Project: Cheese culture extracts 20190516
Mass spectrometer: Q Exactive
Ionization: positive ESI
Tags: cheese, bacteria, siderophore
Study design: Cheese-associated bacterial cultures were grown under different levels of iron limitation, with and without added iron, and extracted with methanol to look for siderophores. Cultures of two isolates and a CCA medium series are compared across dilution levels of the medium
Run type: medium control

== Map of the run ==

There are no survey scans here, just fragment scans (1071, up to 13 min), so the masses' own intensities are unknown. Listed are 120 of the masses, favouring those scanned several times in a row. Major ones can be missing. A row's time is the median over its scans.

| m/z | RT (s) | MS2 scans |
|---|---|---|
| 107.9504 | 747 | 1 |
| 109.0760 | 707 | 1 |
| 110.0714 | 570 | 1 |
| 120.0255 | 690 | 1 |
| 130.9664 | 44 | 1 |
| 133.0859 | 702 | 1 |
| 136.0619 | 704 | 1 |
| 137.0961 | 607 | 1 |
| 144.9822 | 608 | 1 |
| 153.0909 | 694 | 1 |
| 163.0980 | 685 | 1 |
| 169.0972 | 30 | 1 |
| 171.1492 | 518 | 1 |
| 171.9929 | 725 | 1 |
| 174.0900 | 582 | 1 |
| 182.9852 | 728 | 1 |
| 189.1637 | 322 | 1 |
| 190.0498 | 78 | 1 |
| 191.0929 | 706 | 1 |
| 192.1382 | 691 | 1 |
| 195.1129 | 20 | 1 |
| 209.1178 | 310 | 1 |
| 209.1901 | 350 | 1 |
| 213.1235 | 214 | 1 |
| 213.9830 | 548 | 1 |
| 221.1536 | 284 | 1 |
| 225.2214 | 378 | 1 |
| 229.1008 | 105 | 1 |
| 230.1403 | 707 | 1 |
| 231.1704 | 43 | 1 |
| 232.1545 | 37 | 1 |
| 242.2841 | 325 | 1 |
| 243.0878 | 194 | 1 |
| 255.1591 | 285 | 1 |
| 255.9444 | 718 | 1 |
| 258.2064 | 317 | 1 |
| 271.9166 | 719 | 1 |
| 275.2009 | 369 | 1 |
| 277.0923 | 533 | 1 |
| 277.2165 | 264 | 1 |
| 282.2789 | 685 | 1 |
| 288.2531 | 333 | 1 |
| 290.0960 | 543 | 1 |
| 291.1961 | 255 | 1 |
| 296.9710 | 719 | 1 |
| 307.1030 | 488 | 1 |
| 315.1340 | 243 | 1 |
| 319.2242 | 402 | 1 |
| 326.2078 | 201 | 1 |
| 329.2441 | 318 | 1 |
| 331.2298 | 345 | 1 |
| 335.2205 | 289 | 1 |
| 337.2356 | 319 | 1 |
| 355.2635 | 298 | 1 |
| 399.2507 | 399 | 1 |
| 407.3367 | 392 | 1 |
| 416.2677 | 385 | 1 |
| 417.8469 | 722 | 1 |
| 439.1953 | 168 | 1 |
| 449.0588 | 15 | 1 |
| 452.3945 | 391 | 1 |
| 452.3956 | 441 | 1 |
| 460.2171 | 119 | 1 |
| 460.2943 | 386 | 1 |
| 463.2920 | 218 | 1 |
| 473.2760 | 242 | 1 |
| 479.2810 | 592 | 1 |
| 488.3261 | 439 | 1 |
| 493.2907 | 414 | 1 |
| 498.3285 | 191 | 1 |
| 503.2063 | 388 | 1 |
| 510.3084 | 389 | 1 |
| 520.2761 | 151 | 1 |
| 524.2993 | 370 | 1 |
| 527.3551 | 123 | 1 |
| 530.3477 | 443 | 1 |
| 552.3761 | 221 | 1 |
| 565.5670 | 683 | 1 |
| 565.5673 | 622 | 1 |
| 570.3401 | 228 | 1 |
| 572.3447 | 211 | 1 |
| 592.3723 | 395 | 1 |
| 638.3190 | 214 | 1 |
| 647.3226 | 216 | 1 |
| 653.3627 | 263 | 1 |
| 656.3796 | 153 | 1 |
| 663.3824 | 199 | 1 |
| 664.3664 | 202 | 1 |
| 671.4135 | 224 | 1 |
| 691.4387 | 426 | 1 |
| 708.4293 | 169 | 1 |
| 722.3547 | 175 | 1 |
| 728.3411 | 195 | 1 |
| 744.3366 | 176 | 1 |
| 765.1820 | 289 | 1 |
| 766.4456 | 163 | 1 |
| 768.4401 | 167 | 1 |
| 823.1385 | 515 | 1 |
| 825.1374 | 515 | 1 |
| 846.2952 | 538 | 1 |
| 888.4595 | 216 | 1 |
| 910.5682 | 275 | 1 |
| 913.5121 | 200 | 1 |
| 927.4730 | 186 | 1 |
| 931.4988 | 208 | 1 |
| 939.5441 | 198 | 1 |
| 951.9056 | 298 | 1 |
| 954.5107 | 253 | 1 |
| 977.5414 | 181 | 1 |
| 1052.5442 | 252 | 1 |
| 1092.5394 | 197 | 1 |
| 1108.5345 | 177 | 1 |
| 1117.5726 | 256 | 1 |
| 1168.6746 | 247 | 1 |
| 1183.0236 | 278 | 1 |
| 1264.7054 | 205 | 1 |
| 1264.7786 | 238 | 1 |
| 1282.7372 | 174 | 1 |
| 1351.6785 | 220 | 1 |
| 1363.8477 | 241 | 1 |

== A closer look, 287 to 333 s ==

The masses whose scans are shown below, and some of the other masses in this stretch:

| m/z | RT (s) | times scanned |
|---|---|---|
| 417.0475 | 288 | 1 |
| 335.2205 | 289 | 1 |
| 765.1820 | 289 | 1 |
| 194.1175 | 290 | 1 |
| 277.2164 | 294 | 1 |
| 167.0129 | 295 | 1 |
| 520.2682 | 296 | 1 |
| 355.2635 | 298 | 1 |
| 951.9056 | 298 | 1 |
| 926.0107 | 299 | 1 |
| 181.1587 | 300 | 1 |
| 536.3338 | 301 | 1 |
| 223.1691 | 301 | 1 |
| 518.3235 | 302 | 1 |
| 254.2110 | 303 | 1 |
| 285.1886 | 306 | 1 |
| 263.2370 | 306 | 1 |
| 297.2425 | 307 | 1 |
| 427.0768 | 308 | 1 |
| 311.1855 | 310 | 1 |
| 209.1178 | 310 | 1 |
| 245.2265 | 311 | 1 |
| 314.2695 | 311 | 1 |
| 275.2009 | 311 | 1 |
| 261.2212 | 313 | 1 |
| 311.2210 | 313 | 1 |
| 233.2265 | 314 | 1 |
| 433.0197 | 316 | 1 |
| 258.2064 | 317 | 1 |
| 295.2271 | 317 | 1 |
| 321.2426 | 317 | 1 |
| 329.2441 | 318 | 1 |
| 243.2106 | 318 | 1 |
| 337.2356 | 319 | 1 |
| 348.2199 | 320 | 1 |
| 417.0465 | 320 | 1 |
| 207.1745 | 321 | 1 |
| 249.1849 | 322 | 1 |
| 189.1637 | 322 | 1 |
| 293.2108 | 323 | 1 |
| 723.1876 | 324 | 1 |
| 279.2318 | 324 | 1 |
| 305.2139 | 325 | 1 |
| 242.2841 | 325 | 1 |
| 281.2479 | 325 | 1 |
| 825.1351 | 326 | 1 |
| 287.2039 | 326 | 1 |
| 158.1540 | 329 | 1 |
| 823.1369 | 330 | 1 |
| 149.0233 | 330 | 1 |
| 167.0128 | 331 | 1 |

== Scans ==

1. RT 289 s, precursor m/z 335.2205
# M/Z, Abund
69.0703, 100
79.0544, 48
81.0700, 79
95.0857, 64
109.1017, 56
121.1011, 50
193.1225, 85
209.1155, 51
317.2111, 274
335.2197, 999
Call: Best ion formula, uncertain: C18H32NaO4+. Another ion of the same compound would help confirm this. (p = 0.79).
Fragment ions: 69.0703 = C5H9+; 79.0544 = C6H7+; 81.0700 = C6H9+; 95.0857 = C7H11+; 109.1017 = C8H13+; 121.1011 = C9H13+; 193.1225 = C12H17O2+; 209.1155 = C10H18NaO3+; 335.2197 = C18H32NaO4+ precursor

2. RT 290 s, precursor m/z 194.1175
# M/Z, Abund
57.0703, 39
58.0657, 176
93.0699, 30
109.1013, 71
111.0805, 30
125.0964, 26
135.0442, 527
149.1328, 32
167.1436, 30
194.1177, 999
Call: Ion C11H16NO2+, likely [M]+ of C11H16NO2; structure open. (p = 0.80).
Possible structures for C11H16NO2 [M]+ (probability): 0.46 (4-carboxyphenyl)methyl-trimethylazanium, C[N+](C)(C)Cc1ccc(C(=O)O)cc1; 0.54 none of these
Fragment ions: 57.0703 = C4H9+; 58.0657 = C3H8N+; 93.0699 = C7H9+; 109.1013 = C8H13+; 111.0805 = C7H11O+; 125.0964 = C8H13O+; 135.0442 = C8H7O2+; 194.1177 = C11H16NO2+ precursor

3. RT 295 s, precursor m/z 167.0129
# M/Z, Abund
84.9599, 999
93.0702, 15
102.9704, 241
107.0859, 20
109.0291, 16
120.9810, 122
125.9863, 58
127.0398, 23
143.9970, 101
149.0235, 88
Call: Reads as inorganic or metal-containing ion. (p = 0.80)

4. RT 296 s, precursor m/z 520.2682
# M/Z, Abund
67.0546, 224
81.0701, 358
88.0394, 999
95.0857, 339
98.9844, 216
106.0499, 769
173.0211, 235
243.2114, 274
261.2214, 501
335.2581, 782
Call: Likely the lipid LPS 18:3 (C24H42NO9P, [M+H]+). (p = 0.75).
Fragment ions: 67.0546 = C5H7+; 81.0701 = C6H9+; 88.0394 = C3H6NO2+; 95.0857 = C7H11+; 98.9844 = H4O4P+; 106.0499 = C3H8NO3+; 173.0211 = C3H10O6P+; 243.2114 = C18H27+; 261.2214 = C18H29O+; 335.2581 = C21H35O3+

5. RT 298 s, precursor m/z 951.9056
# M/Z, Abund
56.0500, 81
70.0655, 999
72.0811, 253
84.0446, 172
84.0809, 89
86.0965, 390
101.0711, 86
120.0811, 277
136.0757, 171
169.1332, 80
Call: Small ions: 136.0757 C8H10NO+, 120.0811 C8H10N+, 101.0711 C4H9N2O+, 86.0965 C5H12N+, 84.0809 C5H10N+, 84.0446 C4H6NO+, 72.0811 C4H10N+, 70.0655 C4H8N+, 56.0500 C3H6N+.

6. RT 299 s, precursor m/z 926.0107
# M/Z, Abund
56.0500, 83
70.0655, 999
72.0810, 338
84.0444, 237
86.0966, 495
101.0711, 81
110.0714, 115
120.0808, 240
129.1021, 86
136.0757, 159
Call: Small ions: 136.0757 C8H10NO+, 129.1021 C6H13N2O+, 120.0808 C8H10N+, 110.0714 C5H8N3+, 101.0711 C4H9N2O+, 86.0966 C5H12N+, 84.0444 C4H6NO+, 72.0810 C4H10N+, 70.0655 C4H8N+, 56.0500 C3H6N+.

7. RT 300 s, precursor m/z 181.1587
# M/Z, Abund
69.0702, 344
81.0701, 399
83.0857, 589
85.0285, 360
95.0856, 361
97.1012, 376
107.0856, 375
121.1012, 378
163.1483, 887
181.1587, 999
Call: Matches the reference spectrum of 12-Hydroxy lauric acid. Formula C12H24O3, ion [M+H-2H2O]+, structure O=C(O)CCCCCCCCCCCO. The spectrum does not place double bonds or branches.
Fragment ions: 69.0702 = C5H9+; 81.0701 = C6H9+; 83.0857 = C6H11+; 95.0856 = C7H11+; 97.1012 = C7H13+; 107.0856 = C8H11+; 121.1012 = C9H13+; 163.1483 = C12H19+; 181.1587 = C12H21O+ precursor

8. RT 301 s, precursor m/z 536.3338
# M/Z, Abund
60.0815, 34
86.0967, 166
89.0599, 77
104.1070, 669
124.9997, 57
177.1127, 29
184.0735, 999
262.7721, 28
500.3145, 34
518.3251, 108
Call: Tentatively the lipid LPC 18:2;O (C26H50NO8P, [M+H]+). (p = 0.95).
Fragment ions: 86.0967 = C5H12N+; 89.0599 = C4H9O2+; 104.1070 = C5H14NO+; 124.9997 = C2H6O4P+; 184.0735 = C5H15NO4P+; 518.3251 = C26H49NO7P+

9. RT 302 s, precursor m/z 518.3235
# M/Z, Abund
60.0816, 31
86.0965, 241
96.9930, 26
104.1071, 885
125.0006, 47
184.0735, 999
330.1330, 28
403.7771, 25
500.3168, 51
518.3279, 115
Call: Comes out with scan 8, and together they fit one molecule, C26H50NO8P, as [M+H]+ there and [M+H-H2O]+ here. Going by this scan only: lysophosphatidylcholine; LPC 18:3; C26H48NO7P; [M+H]+. The chain is known only by its carbons and double bonds.
Fragment ions: 86.0965 = C5H12N+; 104.1071 = C5H14NO+; 125.0006 = C2H6O4P+; 184.0735 = C5H15NO4P+; 518.3279 = C26H49NO7P+ precursor

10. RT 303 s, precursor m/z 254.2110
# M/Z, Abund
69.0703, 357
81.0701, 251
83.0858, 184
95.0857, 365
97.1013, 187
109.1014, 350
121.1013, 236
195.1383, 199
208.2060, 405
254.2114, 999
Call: Ion formula C15H28NO2+; adduct and structure open. (p = 0.99).
Fragment ions: 69.0703 = C5H9+; 81.0701 = C6H9+; 83.0858 = C6H11+; 95.0857 = C7H11+; 97.1013 = C7H13+; 109.1014 = C8H13+; 121.1013 = C9H13+; 195.1383 = C12H19O2+; 208.2060 = C14H26N+; 254.2114 = C15H28NO2+ precursor

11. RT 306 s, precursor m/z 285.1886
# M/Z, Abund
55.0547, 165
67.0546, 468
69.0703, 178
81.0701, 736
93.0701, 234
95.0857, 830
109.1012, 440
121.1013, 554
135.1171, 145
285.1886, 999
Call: Best ion formula, uncertain: C16H29O2S+. Another ion of the same compound would help confirm this. (p = 0.78).
Fragment ions: 55.0547 = C4H7+; 67.0546 = C5H7+; 69.0703 = C5H9+; 81.0701 = C6H9+; 93.0701 = C7H9+; 95.0857 = C7H11+; 109.1012 = C8H13+; 121.1013 = C9H13+; 135.1171 = C10H15+; 285.1886 = C16H29O2S+ precursor

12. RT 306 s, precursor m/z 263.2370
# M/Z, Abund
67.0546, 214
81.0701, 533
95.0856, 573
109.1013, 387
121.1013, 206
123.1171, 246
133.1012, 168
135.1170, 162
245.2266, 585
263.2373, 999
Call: Ion formula C18H31O+; adduct and structure open. (p = 1.00). Likely class: Fatty Acyls.
Fragment ions: 67.0546 = C5H7+; 81.0701 = C6H9+; 95.0856 = C7H11+; 109.1013 = C8H13+; 121.1013 = C9H13+; 123.1171 = C9H15+; 133.1012 = C10H13+; 135.1170 = C10H15+; 245.2266 = C18H29+; 263.2373 = C18H31O+ precursor

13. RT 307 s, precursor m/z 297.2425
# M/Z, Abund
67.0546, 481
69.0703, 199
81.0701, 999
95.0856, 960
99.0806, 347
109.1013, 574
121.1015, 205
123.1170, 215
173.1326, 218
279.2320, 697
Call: Tentatively the lipid FA 18:1;O2 (C18H34O4, [M+H-H2O]+). (p = 0.55).
Fragment ions: 67.0546 = C5H7+; 69.0703 = C5H9+; 81.0701 = C6H9+; 95.0856 = C7H11+; 99.0806 = C6H11O+; 109.1013 = C8H13+; 121.1015 = C9H13+; 123.1170 = C9H15+; 279.2320 = C18H31O2+

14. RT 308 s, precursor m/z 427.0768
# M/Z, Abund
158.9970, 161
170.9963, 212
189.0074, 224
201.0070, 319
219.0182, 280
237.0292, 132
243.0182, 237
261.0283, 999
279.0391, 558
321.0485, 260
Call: Candidate ion formulas, none certain: C12H19N4O11S+ 0.10.

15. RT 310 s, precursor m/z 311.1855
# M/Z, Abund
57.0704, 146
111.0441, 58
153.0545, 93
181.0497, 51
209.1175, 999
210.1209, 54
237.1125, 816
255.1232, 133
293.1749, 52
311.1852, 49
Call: Ion C17H27O5+, likely [M+H]+ of C17H26O5; structure open. (p = 0.88).
Fragment ions: 57.0704 = C4H9+; 111.0441 = C6H7O2+; 153.0545 = C8H9O3+; 181.0497 = C9H9O4+; 209.1175 = C12H17O3+; 237.1125 = C13H17O4+; 255.1232 = C13H19O5+; 293.1749 = C17H25O4+; 311.1852 = C17H27O5+ precursor

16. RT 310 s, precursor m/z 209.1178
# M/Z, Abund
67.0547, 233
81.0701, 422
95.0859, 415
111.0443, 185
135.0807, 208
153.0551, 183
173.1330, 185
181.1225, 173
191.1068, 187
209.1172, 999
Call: Ion formula C12H17O3+; adduct and structure open. (p = 1.00).
Fragment ions: 67.0547 = C5H7+; 81.0701 = C6H9+; 95.0859 = C7H11+; 111.0443 = C6H7O2+; 135.0807 = C9H11O+; 153.0551 = C8H9O3+; 181.1225 = C11H17O2+; 191.1068 = C12H15O2+; 209.1172 = C12H17O3+ precursor

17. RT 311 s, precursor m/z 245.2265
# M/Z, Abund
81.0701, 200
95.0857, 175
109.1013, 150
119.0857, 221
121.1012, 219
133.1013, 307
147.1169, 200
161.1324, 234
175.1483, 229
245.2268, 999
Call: Precursor ion composition C18H29+; no structure assigned.
Fragment ions: 81.0701 = C6H9+; 95.0857 = C7H11+; 109.1013 = C8H13+; 119.0857 = C9H11+; 121.1012 = C9H13+; 133.1013 = C10H13+; 147.1169 = C11H15+; 161.1324 = C12H17+; 175.1483 = C13H19+; 245.2268 = C18H29+ precursor

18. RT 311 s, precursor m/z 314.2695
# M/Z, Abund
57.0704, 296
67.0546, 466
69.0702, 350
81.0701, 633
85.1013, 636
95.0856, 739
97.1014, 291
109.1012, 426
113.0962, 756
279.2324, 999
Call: Tentatively the lipid FA 18:2;O (C18H32O3, [M+NH4]+). (p = 0.61).
Fragment ions: 57.0704 = C4H9+; 67.0546 = C5H7+; 69.0702 = C5H9+; 81.0701 = C6H9+; 85.1013 = C6H13+; 95.0856 = C7H11+; 97.1014 = C7H13+; 109.1012 = C8H13+; 113.0962 = C7H13O+; 279.2324 = C18H31O2+

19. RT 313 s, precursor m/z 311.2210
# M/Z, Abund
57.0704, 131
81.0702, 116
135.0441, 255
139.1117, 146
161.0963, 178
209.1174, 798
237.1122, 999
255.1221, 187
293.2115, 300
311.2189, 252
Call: Ion formula C18H31O4+; adduct and structure open. (p = 0.99).
Fragment ions: 57.0704 = C4H9+; 81.0702 = C6H9+; 135.0441 = C8H7O2+; 139.1117 = C9H15O+; 161.0963 = C11H13O+; 209.1174 = C12H17O3+; 293.2115 = C18H29O3+; 311.2189 = C18H31O4+ precursor

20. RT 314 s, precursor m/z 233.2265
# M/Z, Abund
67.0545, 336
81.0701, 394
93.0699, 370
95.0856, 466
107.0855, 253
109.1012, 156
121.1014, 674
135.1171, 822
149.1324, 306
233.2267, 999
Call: Ion formula C17H29+; adduct and structure open. (p = 1.00).
Fragment ions: 67.0545 = C5H7+; 81.0701 = C6H9+; 93.0699 = C7H9+; 95.0856 = C7H11+; 107.0855 = C8H11+; 109.1012 = C8H13+; 121.1014 = C9H13+; 135.1171 = C10H15+; 149.1324 = C11H17+; 233.2267 = C17H29+ precursor

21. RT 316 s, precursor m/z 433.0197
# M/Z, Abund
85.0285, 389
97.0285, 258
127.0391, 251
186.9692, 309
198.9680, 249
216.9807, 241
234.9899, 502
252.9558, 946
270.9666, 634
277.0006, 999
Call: Neutral losses: C6H10O5 to 270.9666, C6H12O6 to 252.9558. Small ions: 127.0391 C6H7O3+, 97.0285 C5H5O2+, 85.0285 C4H5O2+.

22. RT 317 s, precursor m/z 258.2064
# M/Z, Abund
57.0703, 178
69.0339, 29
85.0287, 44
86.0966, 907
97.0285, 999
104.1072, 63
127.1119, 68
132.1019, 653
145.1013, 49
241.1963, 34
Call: Tentatively Leu-C8:0, CCCCCCCC(=O)NC(CC(C)C)C(=O)O or a related isomer (C14H27NO3, [M+H]+). (p = 0.55).
Fragment ions: 57.0703 = C4H9+; 85.0287 = C4H5O2+; 86.0966 = C5H12N+; 97.0285 = C5H5O2+; 104.1072 = C5H14NO+; 127.1119 = C8H15O+; 132.1019 = C6H14NO2+; 145.1013 = C11H13+

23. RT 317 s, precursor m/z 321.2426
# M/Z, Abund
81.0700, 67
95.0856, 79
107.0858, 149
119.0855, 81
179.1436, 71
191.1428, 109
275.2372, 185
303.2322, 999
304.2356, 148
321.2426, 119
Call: Tentatively 12,15-Epoxy-13,14-dimethyloctadeca-12,14,16-trienoic acid, CC=Cc1oc(CCCCCCCCCCC(=O)O)c(C)c1C or a related isomer (C20H32O3, [M+H]+). (p = 0.55).
Fragment ions: 81.0700 = C6H9+; 95.0856 = C7H11+; 107.0858 = C8H11+; 119.0855 = C9H11+; 179.1436 = C12H19O+; 191.1428 = C13H19O+; 275.2372 = C19H31O+; 303.2322 = C20H31O2+; 321.2426 = C20H33O3+ precursor

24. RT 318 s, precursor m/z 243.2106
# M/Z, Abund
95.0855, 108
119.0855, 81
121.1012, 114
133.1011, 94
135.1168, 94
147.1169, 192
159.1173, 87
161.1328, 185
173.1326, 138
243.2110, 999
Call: Ion formula C18H27+; adduct and structure open. (p = 1.00).
Possible structures for C18H28O [M+H-H2O]+ (probability): 0.04 CCC=CCC=CCC=CC=CC(O)CC=CCC (in silico); 0.03 CCC=CCC=CC=CC(O)CC=CCC=CCC (in silico); 0.03 CCC=CCC=CCC=CCC=CC=CC(O)CC (in silico); 0.90 none of these
Fragment ions: 95.0855 = C7H11+; 119.0855 = C9H11+; 121.1012 = C9H13+; 133.1011 = C10H13+; 135.1168 = C10H15+; 147.1169 = C11H15+; 159.1173 = C12H15+; 161.1328 = C12H17+; 173.1326 = C13H17+; 243.2110 = C18H27+ precursor

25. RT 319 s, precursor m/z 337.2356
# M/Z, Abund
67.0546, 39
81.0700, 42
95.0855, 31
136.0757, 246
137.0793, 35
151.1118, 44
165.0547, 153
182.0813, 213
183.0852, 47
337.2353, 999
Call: Best ion formula, uncertain: C18H34NaO4+. This spectrum alone may not be enough to confirm it.

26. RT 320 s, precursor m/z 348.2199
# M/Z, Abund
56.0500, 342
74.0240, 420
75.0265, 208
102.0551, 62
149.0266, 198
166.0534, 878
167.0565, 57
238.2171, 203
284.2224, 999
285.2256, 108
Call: Ion C17H34NO4S+, likely [M+H]+ of C17H33NO4S; structure open. (p = 0.98). Likely class: Carboxylic acids and derivatives.
Fragment ions: 56.0500 = C3H6N+; 74.0240 = C2H4NO2+; 102.0551 = C4H8NO2+; 149.0266 = C5H9O3S+; 166.0534 = C5H12NO3S+; 238.2171 = C15H28NO+; 284.2224 = C16H30NO3+

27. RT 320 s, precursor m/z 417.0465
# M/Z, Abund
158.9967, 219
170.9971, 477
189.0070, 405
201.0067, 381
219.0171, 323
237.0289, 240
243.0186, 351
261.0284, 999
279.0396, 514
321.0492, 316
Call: Unassigned.

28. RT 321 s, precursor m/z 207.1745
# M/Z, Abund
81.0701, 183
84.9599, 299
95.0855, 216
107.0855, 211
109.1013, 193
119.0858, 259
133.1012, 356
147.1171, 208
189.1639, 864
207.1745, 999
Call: Ion C14H23O+, likely [M+H]+ of C14H22O; structure open. (p = 0.75).
Fragment ions: 81.0701 = C6H9+; 95.0855 = C7H11+; 107.0855 = C8H11+; 109.1013 = C8H13+; 119.0858 = C9H11+; 133.1012 = C10H13+; 147.1171 = C11H15+; 189.1639 = C14H21+; 207.1745 = C14H23O+ precursor

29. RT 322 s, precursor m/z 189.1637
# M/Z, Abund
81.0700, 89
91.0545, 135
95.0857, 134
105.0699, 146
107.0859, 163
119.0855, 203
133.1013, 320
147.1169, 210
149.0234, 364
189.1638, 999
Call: Appears at about the same time as scan 28, and the two masses fit one molecule, C14H22O, as [M+H]+ there and [M+H-H2O]+ here. The ion is then C14H21+.
Possible structures for C14H22O [M+H-H2O]+ (probability): 0.09 C=C(C)C1CCC2(C)CCC(O)C=C2C1; 0.03 CC1(O)CCC2C=CCC3C(C21)C3(C)C (in silico); 0.03 CC1=CC2(C=CC(C)O2)C(C(C)C)CC1; 0.85 none of these
Fragment ions: 81.0700 = C6H9+; 91.0545 = C7H7+; 95.0857 = C7H11+; 105.0699 = C8H9+; 107.0859 = C8H11+; 119.0855 = C9H11+; 133.1013 = C10H13+; 147.1169 = C11H15+; 189.1638 = C14H21+ precursor

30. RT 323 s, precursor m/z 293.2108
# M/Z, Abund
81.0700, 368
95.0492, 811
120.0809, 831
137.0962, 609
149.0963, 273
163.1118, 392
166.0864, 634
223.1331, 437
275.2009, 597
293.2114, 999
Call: Neutral losses: H2O to 275.2009. Small ions: 163.1118 C11H15O+, 149.0963 C10H13O+, 137.0962 C9H13O+, 95.0492 C6H7O+, 81.0700 C6H9+.

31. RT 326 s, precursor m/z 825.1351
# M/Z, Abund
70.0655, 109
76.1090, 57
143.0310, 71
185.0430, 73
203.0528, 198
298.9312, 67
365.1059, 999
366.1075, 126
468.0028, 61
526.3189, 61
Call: Small ions: 70.0655 C4H8N+.

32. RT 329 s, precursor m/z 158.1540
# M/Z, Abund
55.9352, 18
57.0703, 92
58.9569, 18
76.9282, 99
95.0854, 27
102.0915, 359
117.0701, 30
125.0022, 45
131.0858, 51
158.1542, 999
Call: Ion C9H20NO+, likely [M+H]+ of C9H19NO; structure open. A better scan would help confirm this. (p = 0.86).
Fragment ions: 57.0703 = C4H9+; 95.0854 = C7H11+; 102.0915 = C5H12NO+; 158.1542 = C9H20NO+ precursor

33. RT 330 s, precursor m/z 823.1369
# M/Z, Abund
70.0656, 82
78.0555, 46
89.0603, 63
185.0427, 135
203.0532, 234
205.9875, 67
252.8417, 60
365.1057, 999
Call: Small ions: 89.0603 C4H9O2+, 70.0656 C4H8N+.

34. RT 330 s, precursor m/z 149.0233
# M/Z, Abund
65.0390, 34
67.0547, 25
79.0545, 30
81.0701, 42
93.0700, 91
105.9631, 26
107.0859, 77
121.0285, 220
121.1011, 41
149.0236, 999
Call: Ion formula C8H5O3+; adduct and structure open.

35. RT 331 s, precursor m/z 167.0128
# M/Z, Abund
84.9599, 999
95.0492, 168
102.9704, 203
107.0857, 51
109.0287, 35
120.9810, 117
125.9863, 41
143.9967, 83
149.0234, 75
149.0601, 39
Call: Reads as inorganic or metal-containing ion. (p = 0.80)

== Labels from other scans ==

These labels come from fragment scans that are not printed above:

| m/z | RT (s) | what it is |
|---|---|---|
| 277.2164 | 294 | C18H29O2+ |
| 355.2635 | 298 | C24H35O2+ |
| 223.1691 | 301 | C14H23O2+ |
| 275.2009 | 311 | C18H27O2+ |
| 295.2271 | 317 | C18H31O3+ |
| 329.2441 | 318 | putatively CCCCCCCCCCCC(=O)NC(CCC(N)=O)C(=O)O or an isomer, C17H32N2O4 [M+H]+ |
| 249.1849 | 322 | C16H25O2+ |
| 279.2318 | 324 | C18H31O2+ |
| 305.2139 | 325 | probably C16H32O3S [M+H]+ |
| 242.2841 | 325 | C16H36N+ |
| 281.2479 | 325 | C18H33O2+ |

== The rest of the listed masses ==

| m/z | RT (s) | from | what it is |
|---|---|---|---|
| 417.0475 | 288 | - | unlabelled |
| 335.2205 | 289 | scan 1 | tentatively C18H32NaO4+ |
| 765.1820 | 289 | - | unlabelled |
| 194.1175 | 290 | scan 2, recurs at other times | probably C11H16NO2 [M]+ (perhaps background, or a peak's tail) |
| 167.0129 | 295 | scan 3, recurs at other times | probably an inorganic or metal-containing ion (perhaps background, or a peak's tail) |
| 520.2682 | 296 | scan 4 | likely LPS 18:3, C24H42NO9P [M+H]+ |
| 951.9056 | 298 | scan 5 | unlabelled |
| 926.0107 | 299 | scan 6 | unlabelled |
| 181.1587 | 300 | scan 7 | putatively 12-Hydroxy lauric acid or an isomer, C12H24O3 [M+H-2H2O]+ |
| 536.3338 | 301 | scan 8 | tentatively LPC 18:2;O, C26H50NO8P [M+H]+ |
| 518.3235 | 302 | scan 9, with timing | LPC 18:3, C26H48NO7P [M+H]+, though it may just be [M+H-H2O]+ of the molecule that gives 536.3338 (tentatively LPC 18:2;O) |
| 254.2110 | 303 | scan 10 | C15H28NO2+ |
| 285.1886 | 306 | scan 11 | tentatively C16H29O2S+ |
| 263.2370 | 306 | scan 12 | C18H31O+ |
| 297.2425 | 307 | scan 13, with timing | tentatively FA 18:1;O2, C18H34O4 [M+H-H2O]+, though it may just be [M+H]+ of the molecule that gives 314.2695 (tentatively FA 18:2;O) |
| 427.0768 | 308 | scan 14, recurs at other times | unlabelled (perhaps background, or a peak's tail) |
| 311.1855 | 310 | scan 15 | probably C17H26O5 [M+H]+ |
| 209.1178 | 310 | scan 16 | C12H17O3+ |
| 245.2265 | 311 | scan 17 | C18H29+ |
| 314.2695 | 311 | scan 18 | tentatively FA 18:2;O, C18H32O3 [M+NH4]+ |
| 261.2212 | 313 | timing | probably [M+H-2H2O]+ of the molecule that gives 314.2695 (tentatively FA 18:2;O) |
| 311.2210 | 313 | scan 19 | C18H31O4+ |
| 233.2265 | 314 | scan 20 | C17H29+ |
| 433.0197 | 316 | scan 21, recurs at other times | unlabelled (perhaps background, or a peak's tail) |
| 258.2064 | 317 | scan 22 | tentatively Leu-C8:0 or an isomer, C14H27NO3 [M+H]+ |
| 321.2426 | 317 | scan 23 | tentatively 12,15-Epoxy-13,14-dimethyloctadeca-12,14,16-trienoic acid or an isomer, C20H32O3 [M+H]+ |
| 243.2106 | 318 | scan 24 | C18H27+ |
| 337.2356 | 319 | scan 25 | tentatively C18H34NaO4+ |
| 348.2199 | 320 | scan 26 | probably C17H33NO4S [M+H]+ |
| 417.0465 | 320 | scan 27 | unlabelled |
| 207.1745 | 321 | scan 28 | probably C14H22O [M+H]+ |
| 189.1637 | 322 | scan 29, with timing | probably [M+H-H2O]+ of the molecule that gives 207.1745 (C14H22O) |
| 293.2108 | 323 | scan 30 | unlabelled |
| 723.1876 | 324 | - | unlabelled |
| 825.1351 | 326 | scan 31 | unlabelled |
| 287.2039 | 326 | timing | probably [M+H-H2O]+ of the molecule that gives 305.2139 (C16H32O3S) |
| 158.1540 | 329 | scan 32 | probably C9H19NO [M+H]+ |
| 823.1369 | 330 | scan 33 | unlabelled |
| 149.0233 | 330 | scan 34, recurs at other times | probably C8H5O3+ (perhaps background, or a peak's tail) |
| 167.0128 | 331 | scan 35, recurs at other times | probably an inorganic or metal-containing ion (perhaps background, or a peak's tail) |

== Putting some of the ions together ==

- At 311 s, 2 masses probably come from one molecule, tentatively FA 18:2;O (C18H32O3): 314.2695 [M+NH4]+ and 261.2212 [M+H-2H2O]+.
- At 321 s, 2 masses probably come from one molecule, C14H22O: 207.1745 [M+H]+ and 189.1637 [M+H-H2O]+.
- At 325 s, 2 masses probably come from one molecule, C16H32O3S: 305.2139 [M+H]+ and 287.2039 [M+H-H2O]+.